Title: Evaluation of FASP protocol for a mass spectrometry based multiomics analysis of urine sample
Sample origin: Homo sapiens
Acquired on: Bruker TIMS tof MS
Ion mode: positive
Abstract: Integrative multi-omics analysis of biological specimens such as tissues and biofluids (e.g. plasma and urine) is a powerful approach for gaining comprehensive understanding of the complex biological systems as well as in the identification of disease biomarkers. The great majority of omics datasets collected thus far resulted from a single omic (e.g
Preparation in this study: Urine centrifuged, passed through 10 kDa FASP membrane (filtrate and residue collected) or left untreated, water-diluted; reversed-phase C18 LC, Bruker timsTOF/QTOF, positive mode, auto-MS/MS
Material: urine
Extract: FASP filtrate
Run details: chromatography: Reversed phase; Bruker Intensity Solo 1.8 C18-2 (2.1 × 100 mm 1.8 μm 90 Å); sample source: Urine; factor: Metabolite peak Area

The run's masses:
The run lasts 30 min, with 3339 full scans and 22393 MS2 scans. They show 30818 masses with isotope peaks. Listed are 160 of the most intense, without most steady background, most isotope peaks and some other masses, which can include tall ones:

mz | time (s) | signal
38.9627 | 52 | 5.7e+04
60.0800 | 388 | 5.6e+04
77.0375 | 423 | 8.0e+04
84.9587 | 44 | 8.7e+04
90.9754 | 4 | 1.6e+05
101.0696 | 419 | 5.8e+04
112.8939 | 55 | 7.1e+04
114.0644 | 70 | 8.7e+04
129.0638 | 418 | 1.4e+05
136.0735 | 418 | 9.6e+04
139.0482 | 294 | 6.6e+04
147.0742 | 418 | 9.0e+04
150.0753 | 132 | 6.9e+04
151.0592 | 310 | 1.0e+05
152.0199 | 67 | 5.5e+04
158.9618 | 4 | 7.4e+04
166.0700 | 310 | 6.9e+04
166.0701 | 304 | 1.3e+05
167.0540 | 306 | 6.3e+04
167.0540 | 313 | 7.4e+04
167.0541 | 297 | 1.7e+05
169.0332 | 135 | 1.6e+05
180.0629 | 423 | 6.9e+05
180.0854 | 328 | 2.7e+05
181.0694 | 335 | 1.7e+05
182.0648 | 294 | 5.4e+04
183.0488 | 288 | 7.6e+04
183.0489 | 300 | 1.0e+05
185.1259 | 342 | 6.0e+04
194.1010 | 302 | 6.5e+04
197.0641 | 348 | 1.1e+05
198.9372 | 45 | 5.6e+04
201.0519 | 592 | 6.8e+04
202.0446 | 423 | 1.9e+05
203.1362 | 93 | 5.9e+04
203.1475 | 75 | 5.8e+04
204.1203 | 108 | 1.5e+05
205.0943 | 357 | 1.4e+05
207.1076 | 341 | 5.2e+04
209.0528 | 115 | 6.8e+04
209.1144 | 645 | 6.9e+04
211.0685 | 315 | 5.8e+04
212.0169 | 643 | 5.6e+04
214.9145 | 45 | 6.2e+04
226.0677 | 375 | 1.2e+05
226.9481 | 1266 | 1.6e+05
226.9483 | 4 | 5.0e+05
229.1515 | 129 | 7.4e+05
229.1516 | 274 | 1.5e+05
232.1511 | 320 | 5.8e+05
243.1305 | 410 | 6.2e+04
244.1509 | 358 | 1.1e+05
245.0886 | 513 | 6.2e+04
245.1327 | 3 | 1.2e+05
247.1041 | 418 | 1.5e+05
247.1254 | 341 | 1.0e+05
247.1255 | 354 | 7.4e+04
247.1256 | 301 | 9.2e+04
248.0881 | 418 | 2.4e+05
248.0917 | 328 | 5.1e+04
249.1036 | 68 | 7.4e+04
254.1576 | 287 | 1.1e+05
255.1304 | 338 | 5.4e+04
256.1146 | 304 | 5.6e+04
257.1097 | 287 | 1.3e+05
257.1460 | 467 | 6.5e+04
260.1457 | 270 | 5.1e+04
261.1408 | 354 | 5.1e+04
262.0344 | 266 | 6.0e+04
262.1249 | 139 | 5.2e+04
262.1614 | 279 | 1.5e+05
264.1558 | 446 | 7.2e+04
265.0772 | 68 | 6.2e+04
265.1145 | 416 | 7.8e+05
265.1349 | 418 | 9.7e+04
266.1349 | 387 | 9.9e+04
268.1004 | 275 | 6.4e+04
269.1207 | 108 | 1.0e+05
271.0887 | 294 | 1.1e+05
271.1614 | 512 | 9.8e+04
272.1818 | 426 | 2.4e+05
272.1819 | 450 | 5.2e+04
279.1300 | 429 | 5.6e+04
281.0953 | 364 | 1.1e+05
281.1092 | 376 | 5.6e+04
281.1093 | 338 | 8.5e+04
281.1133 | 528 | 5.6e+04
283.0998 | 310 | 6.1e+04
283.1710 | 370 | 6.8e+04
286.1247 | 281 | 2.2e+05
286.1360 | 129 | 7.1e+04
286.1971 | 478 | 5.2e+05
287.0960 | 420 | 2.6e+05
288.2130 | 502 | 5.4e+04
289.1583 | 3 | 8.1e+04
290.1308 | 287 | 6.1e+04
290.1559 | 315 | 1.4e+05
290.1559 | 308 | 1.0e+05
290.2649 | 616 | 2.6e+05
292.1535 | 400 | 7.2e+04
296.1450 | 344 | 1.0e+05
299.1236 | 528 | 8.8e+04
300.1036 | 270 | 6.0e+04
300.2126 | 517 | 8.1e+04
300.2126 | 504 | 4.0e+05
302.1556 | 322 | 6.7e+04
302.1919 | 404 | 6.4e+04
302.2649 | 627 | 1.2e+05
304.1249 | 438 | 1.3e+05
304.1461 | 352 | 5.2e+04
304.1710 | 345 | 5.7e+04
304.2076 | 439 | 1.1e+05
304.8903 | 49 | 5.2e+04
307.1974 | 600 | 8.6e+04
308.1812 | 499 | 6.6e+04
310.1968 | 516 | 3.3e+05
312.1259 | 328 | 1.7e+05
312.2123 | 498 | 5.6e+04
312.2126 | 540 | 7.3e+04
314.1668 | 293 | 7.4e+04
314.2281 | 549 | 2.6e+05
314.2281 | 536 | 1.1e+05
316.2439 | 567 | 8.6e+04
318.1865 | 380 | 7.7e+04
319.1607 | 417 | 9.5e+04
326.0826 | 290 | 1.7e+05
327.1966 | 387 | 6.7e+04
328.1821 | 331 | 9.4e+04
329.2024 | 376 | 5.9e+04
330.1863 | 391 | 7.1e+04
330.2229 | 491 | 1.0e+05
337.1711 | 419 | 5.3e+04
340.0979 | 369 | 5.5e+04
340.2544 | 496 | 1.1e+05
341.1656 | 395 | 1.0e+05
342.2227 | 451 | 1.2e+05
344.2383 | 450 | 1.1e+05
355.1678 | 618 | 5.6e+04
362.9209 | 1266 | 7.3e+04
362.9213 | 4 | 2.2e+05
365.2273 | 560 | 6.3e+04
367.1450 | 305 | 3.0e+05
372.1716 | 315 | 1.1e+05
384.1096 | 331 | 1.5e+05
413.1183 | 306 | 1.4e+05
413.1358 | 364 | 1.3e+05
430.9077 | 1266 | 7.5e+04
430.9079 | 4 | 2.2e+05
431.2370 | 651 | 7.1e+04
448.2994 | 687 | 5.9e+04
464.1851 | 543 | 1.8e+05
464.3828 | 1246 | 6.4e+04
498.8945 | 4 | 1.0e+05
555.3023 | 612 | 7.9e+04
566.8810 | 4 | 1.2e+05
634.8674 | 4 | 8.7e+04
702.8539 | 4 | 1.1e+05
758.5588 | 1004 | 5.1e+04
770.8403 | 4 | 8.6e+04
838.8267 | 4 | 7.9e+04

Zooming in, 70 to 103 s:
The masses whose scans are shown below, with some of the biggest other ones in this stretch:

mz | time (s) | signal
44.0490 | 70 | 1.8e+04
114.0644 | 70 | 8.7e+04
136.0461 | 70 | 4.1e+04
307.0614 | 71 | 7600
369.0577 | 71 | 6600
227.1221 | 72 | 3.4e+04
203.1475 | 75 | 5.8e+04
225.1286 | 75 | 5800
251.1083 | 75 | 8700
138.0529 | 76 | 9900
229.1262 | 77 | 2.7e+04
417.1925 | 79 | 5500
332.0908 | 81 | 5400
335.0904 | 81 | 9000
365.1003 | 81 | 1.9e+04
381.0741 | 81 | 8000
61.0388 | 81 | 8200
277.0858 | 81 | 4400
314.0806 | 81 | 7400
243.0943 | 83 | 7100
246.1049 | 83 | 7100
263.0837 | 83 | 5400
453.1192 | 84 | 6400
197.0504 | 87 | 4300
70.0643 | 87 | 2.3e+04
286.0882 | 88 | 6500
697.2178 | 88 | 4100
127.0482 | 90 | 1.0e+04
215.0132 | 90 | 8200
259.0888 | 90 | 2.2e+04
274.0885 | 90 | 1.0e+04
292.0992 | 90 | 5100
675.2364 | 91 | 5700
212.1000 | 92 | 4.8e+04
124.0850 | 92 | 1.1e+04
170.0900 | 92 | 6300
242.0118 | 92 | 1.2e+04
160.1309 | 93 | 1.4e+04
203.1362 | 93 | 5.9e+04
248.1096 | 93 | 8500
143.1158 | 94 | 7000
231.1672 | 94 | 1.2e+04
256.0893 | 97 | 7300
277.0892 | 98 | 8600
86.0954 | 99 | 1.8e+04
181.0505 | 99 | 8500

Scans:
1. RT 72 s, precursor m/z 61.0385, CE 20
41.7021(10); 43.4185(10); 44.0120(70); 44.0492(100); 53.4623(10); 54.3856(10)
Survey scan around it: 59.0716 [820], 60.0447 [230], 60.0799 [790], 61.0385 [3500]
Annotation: Losses from the precursor: NH3 to 44.0120. Tentative composition CH5N2O+. Some main peaks are unassigned, so the spectrum may be mixed.

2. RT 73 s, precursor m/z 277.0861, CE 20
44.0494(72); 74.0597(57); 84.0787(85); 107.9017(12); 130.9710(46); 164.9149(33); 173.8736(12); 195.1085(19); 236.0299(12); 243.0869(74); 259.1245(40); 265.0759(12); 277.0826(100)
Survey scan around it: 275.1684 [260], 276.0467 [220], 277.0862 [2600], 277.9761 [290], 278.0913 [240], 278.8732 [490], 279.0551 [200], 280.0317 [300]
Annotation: Low-mass fragments fit 84.0787 C5H10N+, 74.0597 C3H8NO+, 44.0494 C2H6N+. Often a marker: 84.0787 (lysine or pipecolate immonium); isomers are possible.

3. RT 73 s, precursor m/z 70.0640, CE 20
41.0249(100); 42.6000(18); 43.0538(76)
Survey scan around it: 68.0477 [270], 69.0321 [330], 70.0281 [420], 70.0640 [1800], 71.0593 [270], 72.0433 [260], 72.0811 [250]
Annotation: Losses from the precursor: HCN to 43.0538. C4H8N+; most likely C4H7N as [M+H]+. No structure assigned. This scan alone may not settle the call.
Candidates for C4H7N [M+H]+, with the chance of each:
  1-Pyrroline, C1=NCCC1 0.32
  Butyronitrile, CCCC#N 0.05
  other 0.63

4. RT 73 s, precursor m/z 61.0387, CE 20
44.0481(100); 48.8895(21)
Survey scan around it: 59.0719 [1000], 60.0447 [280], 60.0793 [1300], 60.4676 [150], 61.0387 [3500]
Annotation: The ion is CH5N2O+. This scan alone may not settle the call. Some main peaks are unassigned, so the spectrum may be mixed.

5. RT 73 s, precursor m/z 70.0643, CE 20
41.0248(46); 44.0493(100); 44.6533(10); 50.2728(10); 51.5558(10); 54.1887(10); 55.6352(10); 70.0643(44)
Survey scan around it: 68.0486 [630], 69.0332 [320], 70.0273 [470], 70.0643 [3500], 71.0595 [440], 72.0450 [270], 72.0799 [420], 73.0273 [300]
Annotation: Tentative composition C4H8N+. Possibly formed in the source.

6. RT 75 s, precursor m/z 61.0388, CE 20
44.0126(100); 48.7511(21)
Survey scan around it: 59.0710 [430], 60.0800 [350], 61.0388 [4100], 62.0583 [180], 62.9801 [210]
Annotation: Losses from the precursor: NH3 to 44.0126. [M+H]+ of CH4N2O, probably Urea, NC(N)=O. This scan alone may not settle the call.
Candidates for CH4N2O [M+H]+, with the chance of each:
  Urea, NC(N)=O 0.74
  other 0.26

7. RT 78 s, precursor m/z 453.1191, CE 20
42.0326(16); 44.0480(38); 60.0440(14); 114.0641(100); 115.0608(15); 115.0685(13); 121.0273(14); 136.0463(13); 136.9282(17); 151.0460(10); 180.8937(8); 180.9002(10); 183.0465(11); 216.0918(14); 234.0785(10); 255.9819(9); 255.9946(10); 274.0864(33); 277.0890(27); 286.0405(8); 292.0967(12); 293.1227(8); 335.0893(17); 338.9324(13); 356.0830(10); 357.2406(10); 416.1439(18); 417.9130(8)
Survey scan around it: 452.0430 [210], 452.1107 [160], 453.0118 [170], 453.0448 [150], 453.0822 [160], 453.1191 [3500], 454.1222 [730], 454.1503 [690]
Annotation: Losses from the precursor: C6H8O6 to 277.0890. Low-mass fragments fit 60.0440 C2H6NO+, 44.0480 C2H6N+, 42.0326 C2H4N+. Ranked ion formulas (unconfirmed): C22H21N4O5S+, score 0.09.

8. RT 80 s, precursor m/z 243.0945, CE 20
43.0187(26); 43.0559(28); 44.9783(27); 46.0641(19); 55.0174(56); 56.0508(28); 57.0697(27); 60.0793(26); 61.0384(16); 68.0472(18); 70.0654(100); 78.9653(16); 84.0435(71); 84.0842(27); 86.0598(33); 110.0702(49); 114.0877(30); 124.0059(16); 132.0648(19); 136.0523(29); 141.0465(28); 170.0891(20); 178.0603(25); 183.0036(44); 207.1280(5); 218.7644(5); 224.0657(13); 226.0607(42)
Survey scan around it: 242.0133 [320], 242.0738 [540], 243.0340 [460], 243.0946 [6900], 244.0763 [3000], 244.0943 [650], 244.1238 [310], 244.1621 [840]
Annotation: Low-mass fragments fit 86.0598 C4H8NO+, 70.0654 C4H8N+, 56.0508 C3H6N+, 55.0174 C3H3O+, 43.0559 C3H7+. Often a marker: 70.0654 (proline immonium); isomers are possible.

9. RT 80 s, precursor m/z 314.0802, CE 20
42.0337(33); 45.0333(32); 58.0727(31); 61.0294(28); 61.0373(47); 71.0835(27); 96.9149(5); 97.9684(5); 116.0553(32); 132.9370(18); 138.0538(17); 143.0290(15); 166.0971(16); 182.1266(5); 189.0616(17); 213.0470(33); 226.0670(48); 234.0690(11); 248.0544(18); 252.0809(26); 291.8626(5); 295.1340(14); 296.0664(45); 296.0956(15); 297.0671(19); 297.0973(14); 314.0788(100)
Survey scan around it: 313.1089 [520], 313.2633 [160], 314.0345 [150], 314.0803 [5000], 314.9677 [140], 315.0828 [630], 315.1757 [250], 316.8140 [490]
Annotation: Low-mass fragments fit 71.0835 C5H11+, 61.0294 C2H5O2+, 45.0333 C2H5O+, 42.0337 C2H4N+.

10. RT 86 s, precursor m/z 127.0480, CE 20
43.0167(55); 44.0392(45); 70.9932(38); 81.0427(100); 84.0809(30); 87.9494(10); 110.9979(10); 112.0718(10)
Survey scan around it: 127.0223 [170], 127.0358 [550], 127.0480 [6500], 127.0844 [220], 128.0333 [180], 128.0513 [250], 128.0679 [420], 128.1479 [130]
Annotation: The ion is C5H7N2O2+. Possibly formed in the source.

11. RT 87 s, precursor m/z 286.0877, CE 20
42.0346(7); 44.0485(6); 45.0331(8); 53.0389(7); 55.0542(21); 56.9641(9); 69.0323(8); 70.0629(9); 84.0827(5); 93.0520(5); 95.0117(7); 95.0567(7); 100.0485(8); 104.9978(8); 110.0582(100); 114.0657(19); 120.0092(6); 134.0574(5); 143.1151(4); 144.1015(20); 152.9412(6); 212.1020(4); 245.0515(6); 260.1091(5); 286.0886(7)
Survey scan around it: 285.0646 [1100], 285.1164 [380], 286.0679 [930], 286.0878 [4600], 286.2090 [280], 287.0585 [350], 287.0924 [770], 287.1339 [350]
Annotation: Losses from the precursor: C6H8O6 to 110.0582. Tentative composition C12H16NO7+. This scan alone may not settle the call.
Candidates for C12H15NO7 [M+H]+, with the chance of each:
  Nc1ccc(OC2OC(C(=O)O)C(O)C(O)C2O)cc1 0.15
  Nc1ccccc1OC1OC(C(=O)O)C(O)C(O)C1O 0.07
  other 0.78

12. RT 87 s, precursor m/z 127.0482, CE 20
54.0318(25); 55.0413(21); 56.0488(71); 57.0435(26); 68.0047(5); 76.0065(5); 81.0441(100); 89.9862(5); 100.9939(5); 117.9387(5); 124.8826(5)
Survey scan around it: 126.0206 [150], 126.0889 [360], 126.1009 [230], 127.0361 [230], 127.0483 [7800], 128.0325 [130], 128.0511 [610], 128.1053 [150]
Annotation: The ion is C5H7N2O2+. Possibly formed in the source.

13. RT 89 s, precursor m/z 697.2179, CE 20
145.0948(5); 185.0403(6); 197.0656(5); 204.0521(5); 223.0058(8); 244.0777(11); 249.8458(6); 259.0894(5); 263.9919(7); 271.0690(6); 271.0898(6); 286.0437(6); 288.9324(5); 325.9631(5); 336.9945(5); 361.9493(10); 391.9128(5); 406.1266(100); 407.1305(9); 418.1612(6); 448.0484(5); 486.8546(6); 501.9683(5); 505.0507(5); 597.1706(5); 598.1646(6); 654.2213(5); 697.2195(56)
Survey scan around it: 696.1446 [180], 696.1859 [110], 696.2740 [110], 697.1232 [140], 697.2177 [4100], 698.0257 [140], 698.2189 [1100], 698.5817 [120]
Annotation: Tentative composition C25H42N2NaO19+.

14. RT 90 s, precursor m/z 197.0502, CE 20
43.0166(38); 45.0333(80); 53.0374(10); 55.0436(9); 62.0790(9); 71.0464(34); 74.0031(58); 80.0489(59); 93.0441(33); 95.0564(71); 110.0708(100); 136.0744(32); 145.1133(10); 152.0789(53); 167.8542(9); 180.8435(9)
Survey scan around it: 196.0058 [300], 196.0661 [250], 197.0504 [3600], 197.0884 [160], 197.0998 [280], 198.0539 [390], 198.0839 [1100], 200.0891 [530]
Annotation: Low-mass fragments fit 43.0166 C2H3O+.

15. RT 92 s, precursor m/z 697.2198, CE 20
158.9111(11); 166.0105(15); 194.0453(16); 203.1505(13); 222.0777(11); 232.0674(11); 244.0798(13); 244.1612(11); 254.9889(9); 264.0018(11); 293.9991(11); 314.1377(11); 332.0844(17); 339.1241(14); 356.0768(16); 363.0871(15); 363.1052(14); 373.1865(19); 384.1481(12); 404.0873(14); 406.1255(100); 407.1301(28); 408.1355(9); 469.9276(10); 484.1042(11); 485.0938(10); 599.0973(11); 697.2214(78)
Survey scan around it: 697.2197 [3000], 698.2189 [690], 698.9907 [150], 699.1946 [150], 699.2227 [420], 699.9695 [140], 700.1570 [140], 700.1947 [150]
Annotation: Tentative composition C25H42N2NaO19+.
Candidates for C25H42N2O19 [M+Na]+, with the chance of each:
  Adgggg, CC(=O)NC1C(O)CC(OC2C(O)C(CO)OC(OC3C(O)C(CO)OC(O)C3NC(C)=O)C2O)(C(=O)O)OC1C(O)C(O)CO 0.10
  CC(=O)NC(C=O)C(O)C(OC1OC(COC2(C(=O)O)CC(O)C(NC(C)=O)C(C(O)C(O)CO)O2)C(O)C(O)C1O)C(O)CO 0.04
  other 0.86

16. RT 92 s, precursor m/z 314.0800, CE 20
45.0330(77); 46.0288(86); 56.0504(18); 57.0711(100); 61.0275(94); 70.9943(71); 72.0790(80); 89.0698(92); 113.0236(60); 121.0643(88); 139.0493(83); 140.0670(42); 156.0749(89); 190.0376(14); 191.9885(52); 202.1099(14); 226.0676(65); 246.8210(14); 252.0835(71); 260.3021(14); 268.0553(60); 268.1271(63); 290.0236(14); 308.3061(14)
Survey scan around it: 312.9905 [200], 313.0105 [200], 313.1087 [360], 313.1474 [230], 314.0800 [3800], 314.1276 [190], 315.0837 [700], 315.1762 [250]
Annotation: Low-mass fragments fit 89.0698 C3H9N2O+, 72.0790 C4H10N+, 61.0275 C2H5O2+, 57.0711 C4H9+, 45.0330 C2H5O+.

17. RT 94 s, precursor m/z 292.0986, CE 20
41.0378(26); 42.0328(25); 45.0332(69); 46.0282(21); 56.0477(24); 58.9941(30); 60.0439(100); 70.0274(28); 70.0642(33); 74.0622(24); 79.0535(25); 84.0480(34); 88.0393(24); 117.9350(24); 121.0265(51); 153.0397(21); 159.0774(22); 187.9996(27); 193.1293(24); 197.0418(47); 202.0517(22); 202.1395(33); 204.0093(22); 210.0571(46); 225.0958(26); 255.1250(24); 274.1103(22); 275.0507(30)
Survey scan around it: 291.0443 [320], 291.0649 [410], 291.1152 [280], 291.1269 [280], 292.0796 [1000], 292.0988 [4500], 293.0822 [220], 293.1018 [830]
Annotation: Tentative composition C11H18NO8+. This scan alone may not settle the call.
Candidates, with the chance of each:
  5-N-Acetyl-2-deoxy-2,3-didehydro-neuraminic acid, CC(=O)NC1C(O)C=C(C(=O)O)OC1C(O)C(O)CO as [M+H]+ 0.33
  N-acetylneuraminate, CC(=O)NC1C(O)CC(O)(C(=O)O)OC1C(O)C(O)CO as [M+H-H2O]+ 0.05
  CC(=O)NC(C(O)C(O)CO)C1OC(O)(C(=O)O)CC1O as [M+H-H2O]+ 0.03
  other 0.59

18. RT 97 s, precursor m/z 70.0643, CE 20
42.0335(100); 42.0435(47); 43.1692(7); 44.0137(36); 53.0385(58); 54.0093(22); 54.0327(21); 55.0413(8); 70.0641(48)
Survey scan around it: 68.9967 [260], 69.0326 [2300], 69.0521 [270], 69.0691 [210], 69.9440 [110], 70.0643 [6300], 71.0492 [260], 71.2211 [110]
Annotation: Losses from the precursor: NH3 to 53.0385, C2H4 to 42.0335. C4H8N+; most likely C4H7N as [M+H]+. No structure assigned. This scan alone may not settle the call.
Candidates for C4H7N [M+H]+, with the chance of each:
  1-Pyrroline, C1=NCCC1 0.17
  other 0.83

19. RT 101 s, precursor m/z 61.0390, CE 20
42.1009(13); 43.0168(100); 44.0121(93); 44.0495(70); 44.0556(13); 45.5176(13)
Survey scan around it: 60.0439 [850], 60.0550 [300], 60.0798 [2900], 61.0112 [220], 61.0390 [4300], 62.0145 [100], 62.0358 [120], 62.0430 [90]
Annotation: Losses from the precursor: NH3 to 44.0121. Tentative composition CH5N2O+. This scan alone may not settle the call. Some main peaks are unassigned, so the spectrum may be mixed.

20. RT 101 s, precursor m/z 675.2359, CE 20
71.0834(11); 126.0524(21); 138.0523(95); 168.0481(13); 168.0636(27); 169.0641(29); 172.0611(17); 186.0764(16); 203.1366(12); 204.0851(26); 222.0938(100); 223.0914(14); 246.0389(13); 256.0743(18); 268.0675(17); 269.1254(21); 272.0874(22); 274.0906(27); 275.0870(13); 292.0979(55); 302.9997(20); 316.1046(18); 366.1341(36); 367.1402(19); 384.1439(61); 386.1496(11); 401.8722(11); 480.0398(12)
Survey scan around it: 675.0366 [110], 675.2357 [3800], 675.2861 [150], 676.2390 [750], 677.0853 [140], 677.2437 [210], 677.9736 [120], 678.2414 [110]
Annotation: [M+H]+ of C25H42N2O19: 6'-SLN, CC(=O)NC1C(O)OC(CO)C(OC2OC(COC3(C(=O)O)CC(O)C(NC(C)=O)C(C(O)C(O)CO)O3)C(O)C(O)C2O)C1O, or an isomer much like it. Likely class: Organooxygen compounds.
Candidates for C25H42N2O19 [M+H]+, with the chance of each:
  6'-SLN, CC(=O)NC1C(O)OC(CO)C(OC2OC(COC3(C(=O)O)CC(O)C(NC(C)=O)C(C(O)C(O)CO)O3)C(O)C(O)C2O)C1O 0.20
  Adgggg, CC(=O)NC1C(O)CC(OC2C(O)C(CO)OC(OC3C(O)C(CO)OC(O)C3NC(C)=O)C2O)(C(=O)O)OC1C(O)C(O)CO 0.05
  beta-Galp-(1->3)-[beta-Neup5Ac-(2->6)]-GalpNAc, CC(=O)NC1C(O)CC(OCC2OC(O)C(NC(C)=O)C(OC3OC(CO)C(O)C(O)C3O)C2O)(C(=O)O)OC1C(O)C(O)CO 0.05
  CC(=O)NC1C(O)CC(OCC2OC(OC3C(O)C(CO)OC(O)C3NC(C)=O)C(O)C(O)C2O)(C(=O)O)OC1C(O)C(O)CO 0.05
  CC(=O)NC1C(O)OC(COC2(C(=O)O)CC(O)C(NC(C)=O)C(C(O)C(O)CO)O2)C(OC2OC(CO)C(O)C(O)C2O)C1O 0.05
  other 0.60

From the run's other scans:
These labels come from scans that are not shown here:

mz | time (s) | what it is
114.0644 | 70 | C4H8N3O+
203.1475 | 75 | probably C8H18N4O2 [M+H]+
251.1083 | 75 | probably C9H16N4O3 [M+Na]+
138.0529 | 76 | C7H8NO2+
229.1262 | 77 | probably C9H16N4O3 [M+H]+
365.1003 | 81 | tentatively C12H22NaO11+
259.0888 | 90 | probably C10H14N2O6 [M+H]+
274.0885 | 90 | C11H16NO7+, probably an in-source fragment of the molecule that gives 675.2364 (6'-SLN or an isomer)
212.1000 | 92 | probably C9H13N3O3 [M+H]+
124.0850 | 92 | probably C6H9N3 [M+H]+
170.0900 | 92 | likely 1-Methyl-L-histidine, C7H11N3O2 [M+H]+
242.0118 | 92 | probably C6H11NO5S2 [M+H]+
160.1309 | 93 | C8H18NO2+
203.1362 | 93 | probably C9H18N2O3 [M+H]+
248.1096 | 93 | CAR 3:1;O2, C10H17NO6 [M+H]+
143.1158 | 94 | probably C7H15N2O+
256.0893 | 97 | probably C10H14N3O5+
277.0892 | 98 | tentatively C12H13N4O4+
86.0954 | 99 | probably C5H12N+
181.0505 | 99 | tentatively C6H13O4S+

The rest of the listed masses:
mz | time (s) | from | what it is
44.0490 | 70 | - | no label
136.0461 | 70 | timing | probably [M+Na]+ of the molecule that gives 114.0644 (C4H7N3O)
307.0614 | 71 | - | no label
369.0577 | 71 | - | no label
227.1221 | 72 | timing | probably [2M+H]+ of the molecule that gives 114.0644 (C4H7N3O)
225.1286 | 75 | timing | probably [M+Na]+ of the molecule that gives 203.1475 (C8H18N4O2)
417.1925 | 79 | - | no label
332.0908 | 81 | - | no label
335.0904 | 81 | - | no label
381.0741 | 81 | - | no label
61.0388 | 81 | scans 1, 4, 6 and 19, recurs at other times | likely Urea, CH4N2O [M+H]+ (perhaps background, or a peak's tail)
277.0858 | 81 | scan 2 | no label
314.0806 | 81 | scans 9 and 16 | no label
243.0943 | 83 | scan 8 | no label
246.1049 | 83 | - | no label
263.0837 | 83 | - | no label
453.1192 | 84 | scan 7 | no label
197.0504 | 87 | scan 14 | no label
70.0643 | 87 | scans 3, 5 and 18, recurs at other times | probably C4H7N [M+H]+ (perhaps background, or a peak's tail)
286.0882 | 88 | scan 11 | tentatively C12H16NO7+
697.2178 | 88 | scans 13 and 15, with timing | probably [M+Na]+ of the molecule that gives 675.2364 (6'-SLN or an isomer)
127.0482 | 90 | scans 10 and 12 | probably C5H7N2O2+
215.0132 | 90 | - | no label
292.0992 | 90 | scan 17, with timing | C11H18NO8+, probably an in-source fragment of the molecule that gives 675.2364 (6'-SLN or an isomer)
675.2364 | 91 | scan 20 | 6'-SLN or an isomer, C25H42N2O19 [M+H]+
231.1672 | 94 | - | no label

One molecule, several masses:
- At 70 s, 3 masses probably come from one molecule, C4H7N3O: 114.0644 [M+H]+, 136.0461 [M+Na]+ and 227.1221 [2M+H]+.
- At 75 s, 2 masses probably come from one molecule, C8H18N4O2: 203.1475 [M+H]+ and 225.1286 [M+Na]+.
- At 91 s, 4 masses probably come from one molecule, 6'-SLN or an isomer (C25H42N2O19): 675.2364 [M+H]+, 697.2178 [M+Na]+, 274.0885 fragment and 292.0992 fragment.